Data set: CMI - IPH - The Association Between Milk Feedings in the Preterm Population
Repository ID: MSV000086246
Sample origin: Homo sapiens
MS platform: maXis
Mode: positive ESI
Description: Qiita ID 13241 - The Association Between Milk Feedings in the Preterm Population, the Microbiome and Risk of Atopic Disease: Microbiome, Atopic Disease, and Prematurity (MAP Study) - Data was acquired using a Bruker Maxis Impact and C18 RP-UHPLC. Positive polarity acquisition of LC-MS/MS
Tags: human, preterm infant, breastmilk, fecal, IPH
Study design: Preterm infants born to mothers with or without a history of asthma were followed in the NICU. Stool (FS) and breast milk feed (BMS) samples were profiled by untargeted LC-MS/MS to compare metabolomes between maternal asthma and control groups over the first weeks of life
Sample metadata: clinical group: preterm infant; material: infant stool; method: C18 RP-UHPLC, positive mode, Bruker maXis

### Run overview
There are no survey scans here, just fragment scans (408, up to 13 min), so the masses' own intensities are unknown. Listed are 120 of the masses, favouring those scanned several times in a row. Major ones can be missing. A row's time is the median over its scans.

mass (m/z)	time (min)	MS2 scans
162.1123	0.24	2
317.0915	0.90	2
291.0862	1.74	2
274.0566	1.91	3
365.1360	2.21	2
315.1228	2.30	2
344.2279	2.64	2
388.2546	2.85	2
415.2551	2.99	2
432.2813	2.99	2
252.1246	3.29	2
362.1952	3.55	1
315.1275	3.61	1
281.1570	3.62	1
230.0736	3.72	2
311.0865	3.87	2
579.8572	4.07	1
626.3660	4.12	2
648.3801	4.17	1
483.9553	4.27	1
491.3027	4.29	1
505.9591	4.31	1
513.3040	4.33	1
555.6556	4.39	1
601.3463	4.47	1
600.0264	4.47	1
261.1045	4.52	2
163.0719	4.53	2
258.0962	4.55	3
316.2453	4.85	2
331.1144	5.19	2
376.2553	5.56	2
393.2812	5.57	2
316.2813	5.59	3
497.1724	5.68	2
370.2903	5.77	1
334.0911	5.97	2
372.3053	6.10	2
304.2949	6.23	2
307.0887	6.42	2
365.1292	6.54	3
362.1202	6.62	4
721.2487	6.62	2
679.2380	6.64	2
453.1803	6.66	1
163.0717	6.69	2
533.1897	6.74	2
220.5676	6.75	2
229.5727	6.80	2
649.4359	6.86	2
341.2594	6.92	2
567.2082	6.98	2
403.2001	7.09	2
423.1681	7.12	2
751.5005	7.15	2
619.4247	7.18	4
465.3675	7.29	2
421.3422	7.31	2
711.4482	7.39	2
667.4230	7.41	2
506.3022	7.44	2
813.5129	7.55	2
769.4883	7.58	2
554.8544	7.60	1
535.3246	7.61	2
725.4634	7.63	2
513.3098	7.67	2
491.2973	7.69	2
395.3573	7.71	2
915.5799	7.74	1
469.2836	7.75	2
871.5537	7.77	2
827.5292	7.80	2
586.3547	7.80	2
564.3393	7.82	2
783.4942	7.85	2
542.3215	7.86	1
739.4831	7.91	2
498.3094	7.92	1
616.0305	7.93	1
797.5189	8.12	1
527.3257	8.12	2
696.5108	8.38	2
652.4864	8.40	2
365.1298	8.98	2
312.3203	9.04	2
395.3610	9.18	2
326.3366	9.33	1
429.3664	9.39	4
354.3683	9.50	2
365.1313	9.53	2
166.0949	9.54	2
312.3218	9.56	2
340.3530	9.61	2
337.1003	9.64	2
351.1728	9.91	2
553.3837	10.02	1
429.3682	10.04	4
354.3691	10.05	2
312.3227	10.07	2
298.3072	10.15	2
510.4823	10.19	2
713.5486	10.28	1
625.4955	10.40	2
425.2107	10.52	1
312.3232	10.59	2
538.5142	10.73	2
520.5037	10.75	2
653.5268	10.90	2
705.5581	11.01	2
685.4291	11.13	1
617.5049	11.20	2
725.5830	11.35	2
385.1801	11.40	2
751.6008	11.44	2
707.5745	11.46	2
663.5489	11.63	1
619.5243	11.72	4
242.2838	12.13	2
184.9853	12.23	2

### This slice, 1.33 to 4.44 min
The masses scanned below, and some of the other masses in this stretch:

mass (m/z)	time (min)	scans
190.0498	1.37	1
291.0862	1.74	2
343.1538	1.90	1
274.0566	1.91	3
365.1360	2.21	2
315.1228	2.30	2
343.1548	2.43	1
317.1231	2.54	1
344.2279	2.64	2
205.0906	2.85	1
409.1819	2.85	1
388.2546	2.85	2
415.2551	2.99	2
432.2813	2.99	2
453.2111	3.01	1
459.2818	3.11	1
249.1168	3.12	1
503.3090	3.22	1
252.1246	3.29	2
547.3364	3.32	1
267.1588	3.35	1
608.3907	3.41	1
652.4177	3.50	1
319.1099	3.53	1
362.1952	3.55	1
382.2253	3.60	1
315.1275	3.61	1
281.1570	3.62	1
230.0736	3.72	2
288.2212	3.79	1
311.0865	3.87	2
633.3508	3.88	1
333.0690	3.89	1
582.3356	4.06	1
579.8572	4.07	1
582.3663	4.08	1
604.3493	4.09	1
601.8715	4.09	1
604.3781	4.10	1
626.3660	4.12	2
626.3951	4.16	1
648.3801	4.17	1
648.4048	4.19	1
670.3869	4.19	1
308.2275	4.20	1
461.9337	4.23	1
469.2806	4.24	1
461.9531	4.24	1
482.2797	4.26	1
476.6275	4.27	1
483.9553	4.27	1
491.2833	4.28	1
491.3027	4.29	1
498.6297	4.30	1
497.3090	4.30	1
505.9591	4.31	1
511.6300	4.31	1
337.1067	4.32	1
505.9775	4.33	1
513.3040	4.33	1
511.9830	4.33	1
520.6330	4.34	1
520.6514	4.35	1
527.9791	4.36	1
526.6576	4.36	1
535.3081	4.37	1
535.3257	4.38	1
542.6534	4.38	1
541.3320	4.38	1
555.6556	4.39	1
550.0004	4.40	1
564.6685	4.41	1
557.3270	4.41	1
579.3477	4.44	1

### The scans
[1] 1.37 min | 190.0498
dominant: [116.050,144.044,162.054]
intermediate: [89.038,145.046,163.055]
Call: [M+H]+ of C10H7NO3, probably Kynurenic acid, O=C(O)c1cc(=O)c2ccccc2[nH]1.
Chance of each structure for C10H7NO3 [M+H]+:
  Kynurenic acid, O=C(O)c1cc(=O)c2ccccc2[nH]1 (0.79)
  8-hydroxy-2-quinolinecarboxylic acid, O=C(O)c1ccc2cccc(O)c2n1 (0.05)
  something else (0.16)
Peak formulas, by exact mass:
  162.054 = C9H8NO2+ (CO lost)
  144.044 = C9H6NO+ (CH2O2 lost)
  116.050 = C8H6N+ (C2H2O3 lost)
  89.038 = C7H5+

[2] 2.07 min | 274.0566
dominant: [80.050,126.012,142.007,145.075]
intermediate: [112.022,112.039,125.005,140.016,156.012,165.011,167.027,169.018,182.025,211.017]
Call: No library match. Formula: undetermined. Low-mass fragments fit 112.039 C5H6NO2+, 80.050 C5H6N+.

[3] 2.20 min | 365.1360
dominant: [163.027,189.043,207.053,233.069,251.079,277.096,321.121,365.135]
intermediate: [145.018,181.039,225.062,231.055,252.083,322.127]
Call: Reads as metal adduct ion.

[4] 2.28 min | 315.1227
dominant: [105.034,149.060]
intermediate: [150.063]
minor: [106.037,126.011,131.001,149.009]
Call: [M+H]+ of C18H18O5, probably Diethylene glycol dibenzoate, O=C(OCCOCCOC(=O)c1ccccc1)c1ccccc1.
Chance of each structure for C18H18O5 [M+H]+:
  Diethylene glycol dibenzoate, O=C(OCCOCCOC(=O)c1ccccc1)c1ccccc1 (0.84)
  something else (0.16)
Peak formulas, by exact mass:
  149.060 = C9H9O2+ (*CCOC(=O)c1ccccc1)
  105.034 = C7H5O+ benzoyl

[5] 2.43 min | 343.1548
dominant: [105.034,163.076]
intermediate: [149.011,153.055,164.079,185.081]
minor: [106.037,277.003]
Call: Likely Di(propylene glycol) dibenzoate, CC(COCC(C)OC(=O)c1ccccc1)OC(=O)c1ccccc1 or a close isomer (C20H22O5, [M+H]+). Class: Benzene and substituted derivatives.
Chance of each structure for C20H22O5 [M+H]+:
  Di(propylene glycol) dibenzoate, CC(COCC(C)OC(=O)c1ccccc1)OC(=O)c1ccccc1 (0.33)
  2-(2-benzoyloxypropoxy)propyl benzoate, CC(COC(=O)c1ccccc1)OCC(C)OC(=O)c1ccccc1 (0.11)
  3-(3-benzoyloxypropoxy)propyl benzoate, O=C(OCCCOCCCOC(=O)c1ccccc1)c1ccccc1 (0.10)
  2-(1-benzoyloxypropan-2-yloxy)propyl benzoate, CC(COC(=O)c1ccccc1)OC(C)COC(=O)c1ccccc1 (0.09)
  something else (0.37)
Peak formulas, by exact mass:
  185.081 = C9H13O4+
  163.076 = C10H11O2+
  153.055 = C8H9O3+
  105.034 = C7H5O+

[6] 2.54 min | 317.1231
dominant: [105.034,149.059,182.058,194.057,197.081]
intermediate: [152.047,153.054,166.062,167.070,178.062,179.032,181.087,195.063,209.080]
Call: Ion C14H21O8+, likely [M+H]+ of C14H20O8; structure open. A better scan would help confirm this.
Peak formulas, by exact mass:
  209.080 = C11H13O4+
  197.081 = C10H13O4+
  194.057 = C10H10O4+•
  182.058 = C9H10O4+•
  181.087 = C10H13O3+
  178.062 = C10H10O3+•
  167.070 = C9H11O3+
  153.054 = C8H9O3+
  149.059 = C9H9O2+
  105.034 = C7H5O+

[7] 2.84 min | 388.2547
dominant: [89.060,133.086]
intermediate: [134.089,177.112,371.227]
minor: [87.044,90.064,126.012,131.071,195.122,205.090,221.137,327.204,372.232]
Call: [M+NH4]+ of C16H34O9, probably Octaethylene glycol, OCCOCCOCCOCCOCCOCCOCCOCCO. Class: Organooxygen compounds.
Chance of each structure for C16H34O9 [M+NH4]+:
  Octaethylene glycol, OCCOCCOCCOCCOCCOCCOCCOCCO (0.90)
  something else (0.10)
Peak formulas, by exact mass:
  371.227 = C16H35O9+ (NH3 lost)
  177.112 = C8H17O4+ (*CCOCCOCCOCCO)
  133.086 = C6H13O3+ (*CCOCCOCCO)
  89.060 = C4H9O2+ (*CCOCCO)
  87.044 = C4H7O2+

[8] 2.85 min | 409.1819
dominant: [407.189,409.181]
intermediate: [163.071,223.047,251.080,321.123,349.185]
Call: Appears at about the same time as scan 7, and together they fit one molecule, C16H34O9, as [M+NH4]+ there and [M+K]+ here. So this ion is probably C16H34KO9+.

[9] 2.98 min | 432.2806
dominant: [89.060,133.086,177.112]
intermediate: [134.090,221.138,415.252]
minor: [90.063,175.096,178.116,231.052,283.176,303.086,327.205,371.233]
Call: [M+NH4]+ of C18H38O10, probably Nonaethylene glycol, OCCOCCOCCOCCOCCOCCOCCOCCOCCO. Class: Organooxygen compounds.
Chance of each structure for C18H38O10 [M+NH4]+:
  Nonaethylene glycol, OCCOCCOCCOCCOCCOCCOCCOCCOCCO (0.87)
  something else (0.13)
Peak formulas, by exact mass:
  415.252 = C18H39O10+ (NH3 lost)
  221.138 = C10H21O5+ (*CCOCCOCCOCCOCCO)
  177.112 = C8H17O4+ (*CCOCCOCCOCCO)
  133.086 = C6H13O3+ (*CCOCCOCCO)
  89.060 = C4H9O2+ (*CCOCCO)

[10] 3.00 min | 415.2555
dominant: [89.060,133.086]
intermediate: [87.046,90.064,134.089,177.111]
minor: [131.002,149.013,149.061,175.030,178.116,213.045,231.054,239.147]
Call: Elutes with scan 9, and together they fit one molecule, C18H38O10, as [M+NH4]+ there and [M+H]+ here. Formula C18H38O10, ion [M+H]+. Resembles Nonaethylene glycol (OCCOCCOCCOCCOCCOCCOCCOCCOCCO) but not peak for peak; possibly an isomer. (Organic oxygen compounds > Organooxygen compounds).
Peak formulas, by exact mass:
  177.111 = C8H17O4+
  133.086 = C6H13O3+
  89.060 = C4H9O2+

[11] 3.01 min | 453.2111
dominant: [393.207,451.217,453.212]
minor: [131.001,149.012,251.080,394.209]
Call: Elutes with scan 9, and together they fit one molecule, C18H38O10, as [M+NH4]+ there and [M+K]+ here. The ion is then C18H38KO10+.

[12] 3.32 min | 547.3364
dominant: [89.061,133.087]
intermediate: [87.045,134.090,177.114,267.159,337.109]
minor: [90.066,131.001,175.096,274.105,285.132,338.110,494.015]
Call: [M+H]+ of C24H50O13, probably dodecaethylene glycol, OCCOCCOCCOCCOCCOCCOCCOCCOCCOCCOCCOCCO.
Chance of each structure for C24H50O13 [M+H]+:
  dodecaethylene glycol, OCCOCCOCCOCCOCCOCCOCCOCCOCCOCCOCCOCCO (0.81)
  something else (0.19)
Peak formulas, by exact mass:
  267.159 = C15H23O4+
  175.096 = C8H15O4+
  133.087 = C6H13O3+ (*CCOCCOCCO)
  89.061 = C4H9O2+ (*CCOCCO)
  87.045 = C4H7O2+

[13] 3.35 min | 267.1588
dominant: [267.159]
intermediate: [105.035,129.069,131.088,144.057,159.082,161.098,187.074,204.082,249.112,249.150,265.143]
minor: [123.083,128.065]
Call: Ion formula probably C15H23O4+. A better scan would help confirm this.

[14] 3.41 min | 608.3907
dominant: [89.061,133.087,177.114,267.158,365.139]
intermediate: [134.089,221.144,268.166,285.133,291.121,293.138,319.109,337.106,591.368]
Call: The ion is C26H58NO14+.

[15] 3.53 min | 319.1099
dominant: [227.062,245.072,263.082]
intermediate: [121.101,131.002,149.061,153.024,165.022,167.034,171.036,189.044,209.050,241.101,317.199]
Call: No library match. Formula: undetermined. Low-mass fragments fit 121.101 C9H13+.

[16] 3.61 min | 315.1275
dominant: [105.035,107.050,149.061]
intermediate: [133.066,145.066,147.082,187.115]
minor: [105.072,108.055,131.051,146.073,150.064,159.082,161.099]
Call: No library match. Candidate ion formulas, none certain: C16H19N4OS+, score 0.58. Top candidate: [M+H]+ of C16H18N4OS.

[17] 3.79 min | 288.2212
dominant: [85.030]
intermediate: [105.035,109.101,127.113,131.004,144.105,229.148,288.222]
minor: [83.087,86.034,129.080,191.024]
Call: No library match. Formula: undetermined. Losses from the precursor: C3H9N to 229.148. Low-mass fragments fit 109.101 C8H13+.

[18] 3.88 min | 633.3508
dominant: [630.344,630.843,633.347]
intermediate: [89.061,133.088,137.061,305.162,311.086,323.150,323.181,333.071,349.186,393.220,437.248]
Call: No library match. Formula: undetermined. Low-mass fragments fit 89.061 C4H9O2+.

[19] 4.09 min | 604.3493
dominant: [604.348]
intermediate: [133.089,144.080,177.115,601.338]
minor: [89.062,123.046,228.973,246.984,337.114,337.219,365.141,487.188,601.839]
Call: Ion formula probably C34H46N5O5+.

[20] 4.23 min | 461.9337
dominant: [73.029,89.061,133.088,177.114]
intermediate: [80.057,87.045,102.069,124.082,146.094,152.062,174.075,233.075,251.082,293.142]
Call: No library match. Formula: undetermined. Low-mass fragments fit 89.061 C4H9O2+, 87.045 C4H7O2+, 73.029 C3H5O2+.

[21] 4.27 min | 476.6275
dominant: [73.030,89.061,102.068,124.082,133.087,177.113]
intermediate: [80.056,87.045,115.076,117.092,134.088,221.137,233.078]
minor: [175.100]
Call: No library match. Formula: undetermined. Low-mass fragments fit 115.076 C6H11O2+, 87.045 C4H7O2+.

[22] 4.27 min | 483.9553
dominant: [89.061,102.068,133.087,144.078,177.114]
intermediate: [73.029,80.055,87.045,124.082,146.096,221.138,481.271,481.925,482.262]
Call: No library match. Formula: undetermined. Low-mass fragments fit 133.087 C6H13O3+, 89.061 C4H9O2+, 87.045 C4H7O2+, 73.029 C3H5O2+.

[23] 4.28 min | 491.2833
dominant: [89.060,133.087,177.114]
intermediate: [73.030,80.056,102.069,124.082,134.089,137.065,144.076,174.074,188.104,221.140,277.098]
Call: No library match. Formula: undetermined. Low-mass fragments fit 144.076 C5H10N3O2+, 89.060 C4H9O2+.

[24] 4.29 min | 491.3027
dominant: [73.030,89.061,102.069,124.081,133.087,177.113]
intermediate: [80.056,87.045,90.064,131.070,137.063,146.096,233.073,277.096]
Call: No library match. Formula: undetermined. Low-mass fragments fit 146.096 C10H12N+, 133.087 C6H13O3+, 89.061 C4H9O2+.

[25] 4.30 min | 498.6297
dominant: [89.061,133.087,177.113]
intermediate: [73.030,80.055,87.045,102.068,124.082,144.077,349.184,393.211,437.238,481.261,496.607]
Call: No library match. Formula: undetermined. Low-mass fragments fit 133.087 C6H13O3+, 89.061 C4H9O2+, 87.045 C4H7O2+.

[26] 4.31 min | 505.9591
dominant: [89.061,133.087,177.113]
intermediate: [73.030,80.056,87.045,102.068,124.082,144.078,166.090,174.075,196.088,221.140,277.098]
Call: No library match. Formula: undetermined. Low-mass fragments fit 133.087 C6H13O3+, 87.045 C4H7O2+.

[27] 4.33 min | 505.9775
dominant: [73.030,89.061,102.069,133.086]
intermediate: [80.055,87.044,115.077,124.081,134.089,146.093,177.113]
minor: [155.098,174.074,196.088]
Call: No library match. Formula: undetermined. Low-mass fragments fit 133.086 C6H13O3+, 89.061 C4H9O2+, 87.044 C4H7O2+.

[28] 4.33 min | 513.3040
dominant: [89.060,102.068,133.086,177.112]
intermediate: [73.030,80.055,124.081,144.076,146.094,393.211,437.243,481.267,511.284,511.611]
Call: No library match. Formula: undetermined. Low-mass fragments fit 89.060 C4H9O2+.

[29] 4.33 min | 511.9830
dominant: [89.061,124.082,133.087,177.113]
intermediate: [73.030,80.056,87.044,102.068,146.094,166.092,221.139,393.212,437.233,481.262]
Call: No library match. Formula: undetermined. Low-mass fragments fit 133.087 C6H13O3+, 89.061 C4H9O2+, 87.044 C4H7O2+.

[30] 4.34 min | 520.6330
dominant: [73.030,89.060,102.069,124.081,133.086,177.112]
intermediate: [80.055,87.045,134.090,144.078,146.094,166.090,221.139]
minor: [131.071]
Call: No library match. Formula: undetermined. Low-mass fragments fit 89.060 C4H9O2+, 87.045 C4H7O2+.

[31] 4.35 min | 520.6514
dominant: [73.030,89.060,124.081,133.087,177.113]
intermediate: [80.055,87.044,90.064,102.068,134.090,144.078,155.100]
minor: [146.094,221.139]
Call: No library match. Formula: undetermined. Low-mass fragments fit 133.087 C6H13O3+, 89.060 C4H9O2+, 87.044 C4H7O2+.

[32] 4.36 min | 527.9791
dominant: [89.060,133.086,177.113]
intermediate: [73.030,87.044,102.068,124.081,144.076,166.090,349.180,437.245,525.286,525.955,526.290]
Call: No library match. Formula: undetermined. Low-mass fragments fit 144.076 C5H10N3O2+, 133.086 C6H13O3+, 89.060 C4H9O2+, 87.044 C4H7O2+.

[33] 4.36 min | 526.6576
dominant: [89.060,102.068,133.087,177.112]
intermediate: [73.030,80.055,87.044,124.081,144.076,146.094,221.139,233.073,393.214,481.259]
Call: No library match. Formula: undetermined. Low-mass fragments fit 144.076 C5H10N3O2+, 133.087 C6H13O3+, 89.060 C4H9O2+, 87.044 C4H7O2+.

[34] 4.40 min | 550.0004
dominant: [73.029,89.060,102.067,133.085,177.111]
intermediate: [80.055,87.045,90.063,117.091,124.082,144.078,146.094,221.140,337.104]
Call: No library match. Formula: undetermined. Low-mass fragments fit 89.060 C4H9O2+, 87.045 C4H7O2+, 73.029 C3H5O2+.

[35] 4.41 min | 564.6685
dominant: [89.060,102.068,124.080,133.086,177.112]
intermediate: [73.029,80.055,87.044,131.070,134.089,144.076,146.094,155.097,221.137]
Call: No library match. Formula: undetermined. Low-mass fragments fit 89.060 C4H9O2+, 87.044 C4H7O2+, 73.029 C3H5O2+.

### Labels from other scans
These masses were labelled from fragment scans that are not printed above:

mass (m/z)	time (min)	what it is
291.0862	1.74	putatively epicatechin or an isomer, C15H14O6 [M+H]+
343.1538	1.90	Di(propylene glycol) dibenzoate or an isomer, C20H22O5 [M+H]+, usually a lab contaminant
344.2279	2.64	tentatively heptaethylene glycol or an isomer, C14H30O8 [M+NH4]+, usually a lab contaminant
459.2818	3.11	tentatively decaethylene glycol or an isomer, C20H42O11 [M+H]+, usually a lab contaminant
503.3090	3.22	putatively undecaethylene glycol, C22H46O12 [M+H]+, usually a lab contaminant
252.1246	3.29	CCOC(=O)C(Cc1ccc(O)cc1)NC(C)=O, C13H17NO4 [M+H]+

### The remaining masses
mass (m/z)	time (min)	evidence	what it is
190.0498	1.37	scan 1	likely Kynurenic acid, C10H7NO3 [M+H]+
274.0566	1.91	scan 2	unknown
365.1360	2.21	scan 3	probably a metal adduct ion
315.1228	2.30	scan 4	likely Diethylene glycol dibenzoate, C18H18O5 [M+H]+, usually a lab contaminant
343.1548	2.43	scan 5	likely Di(propylene glycol) dibenzoate or an isomer, C20H22O5 [M+H]+, usually a lab contaminant
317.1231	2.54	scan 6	probably C14H20O8 [M+H]+
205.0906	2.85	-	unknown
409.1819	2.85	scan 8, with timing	probably [M+K]+ of the molecule that gives 388.2546 (likely Octaethylene glycol), usually a lab contaminant
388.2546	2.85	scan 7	likely Octaethylene glycol, C16H34O9 [M+NH4]+, usually a lab contaminant
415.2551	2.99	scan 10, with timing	probably [M+H]+ of the molecule that gives 432.2813 (likely Nonaethylene glycol), usually a lab contaminant
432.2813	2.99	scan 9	likely Nonaethylene glycol, C18H38O10 [M+NH4]+, usually a lab contaminant
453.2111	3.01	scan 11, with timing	probably [M+K]+ of the molecule that gives 432.2813 (likely Nonaethylene glycol), usually a lab contaminant
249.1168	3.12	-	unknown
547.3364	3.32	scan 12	likely dodecaethylene glycol, C24H50O13 [M+H]+, usually a lab contaminant
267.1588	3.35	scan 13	tentatively C15H23O4+
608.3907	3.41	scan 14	probably C26H58NO14+
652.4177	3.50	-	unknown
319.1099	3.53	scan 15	unknown
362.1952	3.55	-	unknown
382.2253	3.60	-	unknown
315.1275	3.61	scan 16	unknown
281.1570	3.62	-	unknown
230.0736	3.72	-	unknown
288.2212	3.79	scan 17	unknown
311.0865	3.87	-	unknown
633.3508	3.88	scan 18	unknown
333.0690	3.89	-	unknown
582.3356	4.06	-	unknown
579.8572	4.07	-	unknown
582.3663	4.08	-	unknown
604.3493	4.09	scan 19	tentatively C34H46N5O5+
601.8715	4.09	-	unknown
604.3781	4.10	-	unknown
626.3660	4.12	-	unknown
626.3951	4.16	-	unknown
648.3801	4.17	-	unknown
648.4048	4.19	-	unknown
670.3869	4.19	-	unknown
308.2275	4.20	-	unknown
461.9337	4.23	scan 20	unknown
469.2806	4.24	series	probably an ethoxylated polymer, one of a series with steps of C2H4O
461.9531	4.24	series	probably an ethoxylated polymer, one of a series with steps of C2H4O
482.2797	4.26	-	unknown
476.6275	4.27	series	probably an ethoxylated polymer, one of a series with steps of C2H4O
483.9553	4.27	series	probably an ethoxylated polymer, one of a series with steps of C2H4O
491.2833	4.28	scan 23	unknown
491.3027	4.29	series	probably an ethoxylated polymer, one of a series with steps of C2H4O
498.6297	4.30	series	probably an ethoxylated polymer, one of a series with steps of C2H4O
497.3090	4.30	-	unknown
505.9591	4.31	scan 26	unknown
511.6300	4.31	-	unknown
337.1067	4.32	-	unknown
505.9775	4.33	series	probably an ethoxylated polymer, one of a series with steps of C2H4O
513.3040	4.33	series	probably an ethoxylated polymer, one of a series with steps of C2H4O
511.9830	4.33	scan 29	unknown
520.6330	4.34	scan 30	unknown
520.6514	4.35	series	probably an ethoxylated polymer, one of a series with steps of C2H4O
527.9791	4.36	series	probably an ethoxylated polymer, one of a series with steps of C2H4O
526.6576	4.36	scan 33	unknown
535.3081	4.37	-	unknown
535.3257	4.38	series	probably an ethoxylated polymer, one of a series with steps of C2H4O
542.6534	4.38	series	probably an ethoxylated polymer, one of a series with steps of C2H4O
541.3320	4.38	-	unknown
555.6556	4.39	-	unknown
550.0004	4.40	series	probably an ethoxylated polymer, one of a series with steps of C2H4O
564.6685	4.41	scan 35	unknown
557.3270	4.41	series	probably an ethoxylated polymer, one of a series with steps of C2H4O
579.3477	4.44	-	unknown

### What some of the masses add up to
- At 2.85 min, 2 masses probably come from one molecule, likely Octaethylene glycol (C16H34O9), usually a lab contaminant: 388.2546 [M+NH4]+ and 409.1819 [M+K]+.
- At 2.99 min, 3 masses probably come from one molecule, likely Nonaethylene glycol (C18H38O10), usually a lab contaminant: 432.2813 [M+NH4]+, 415.2551 [M+H]+ and 453.2111 [M+K]+.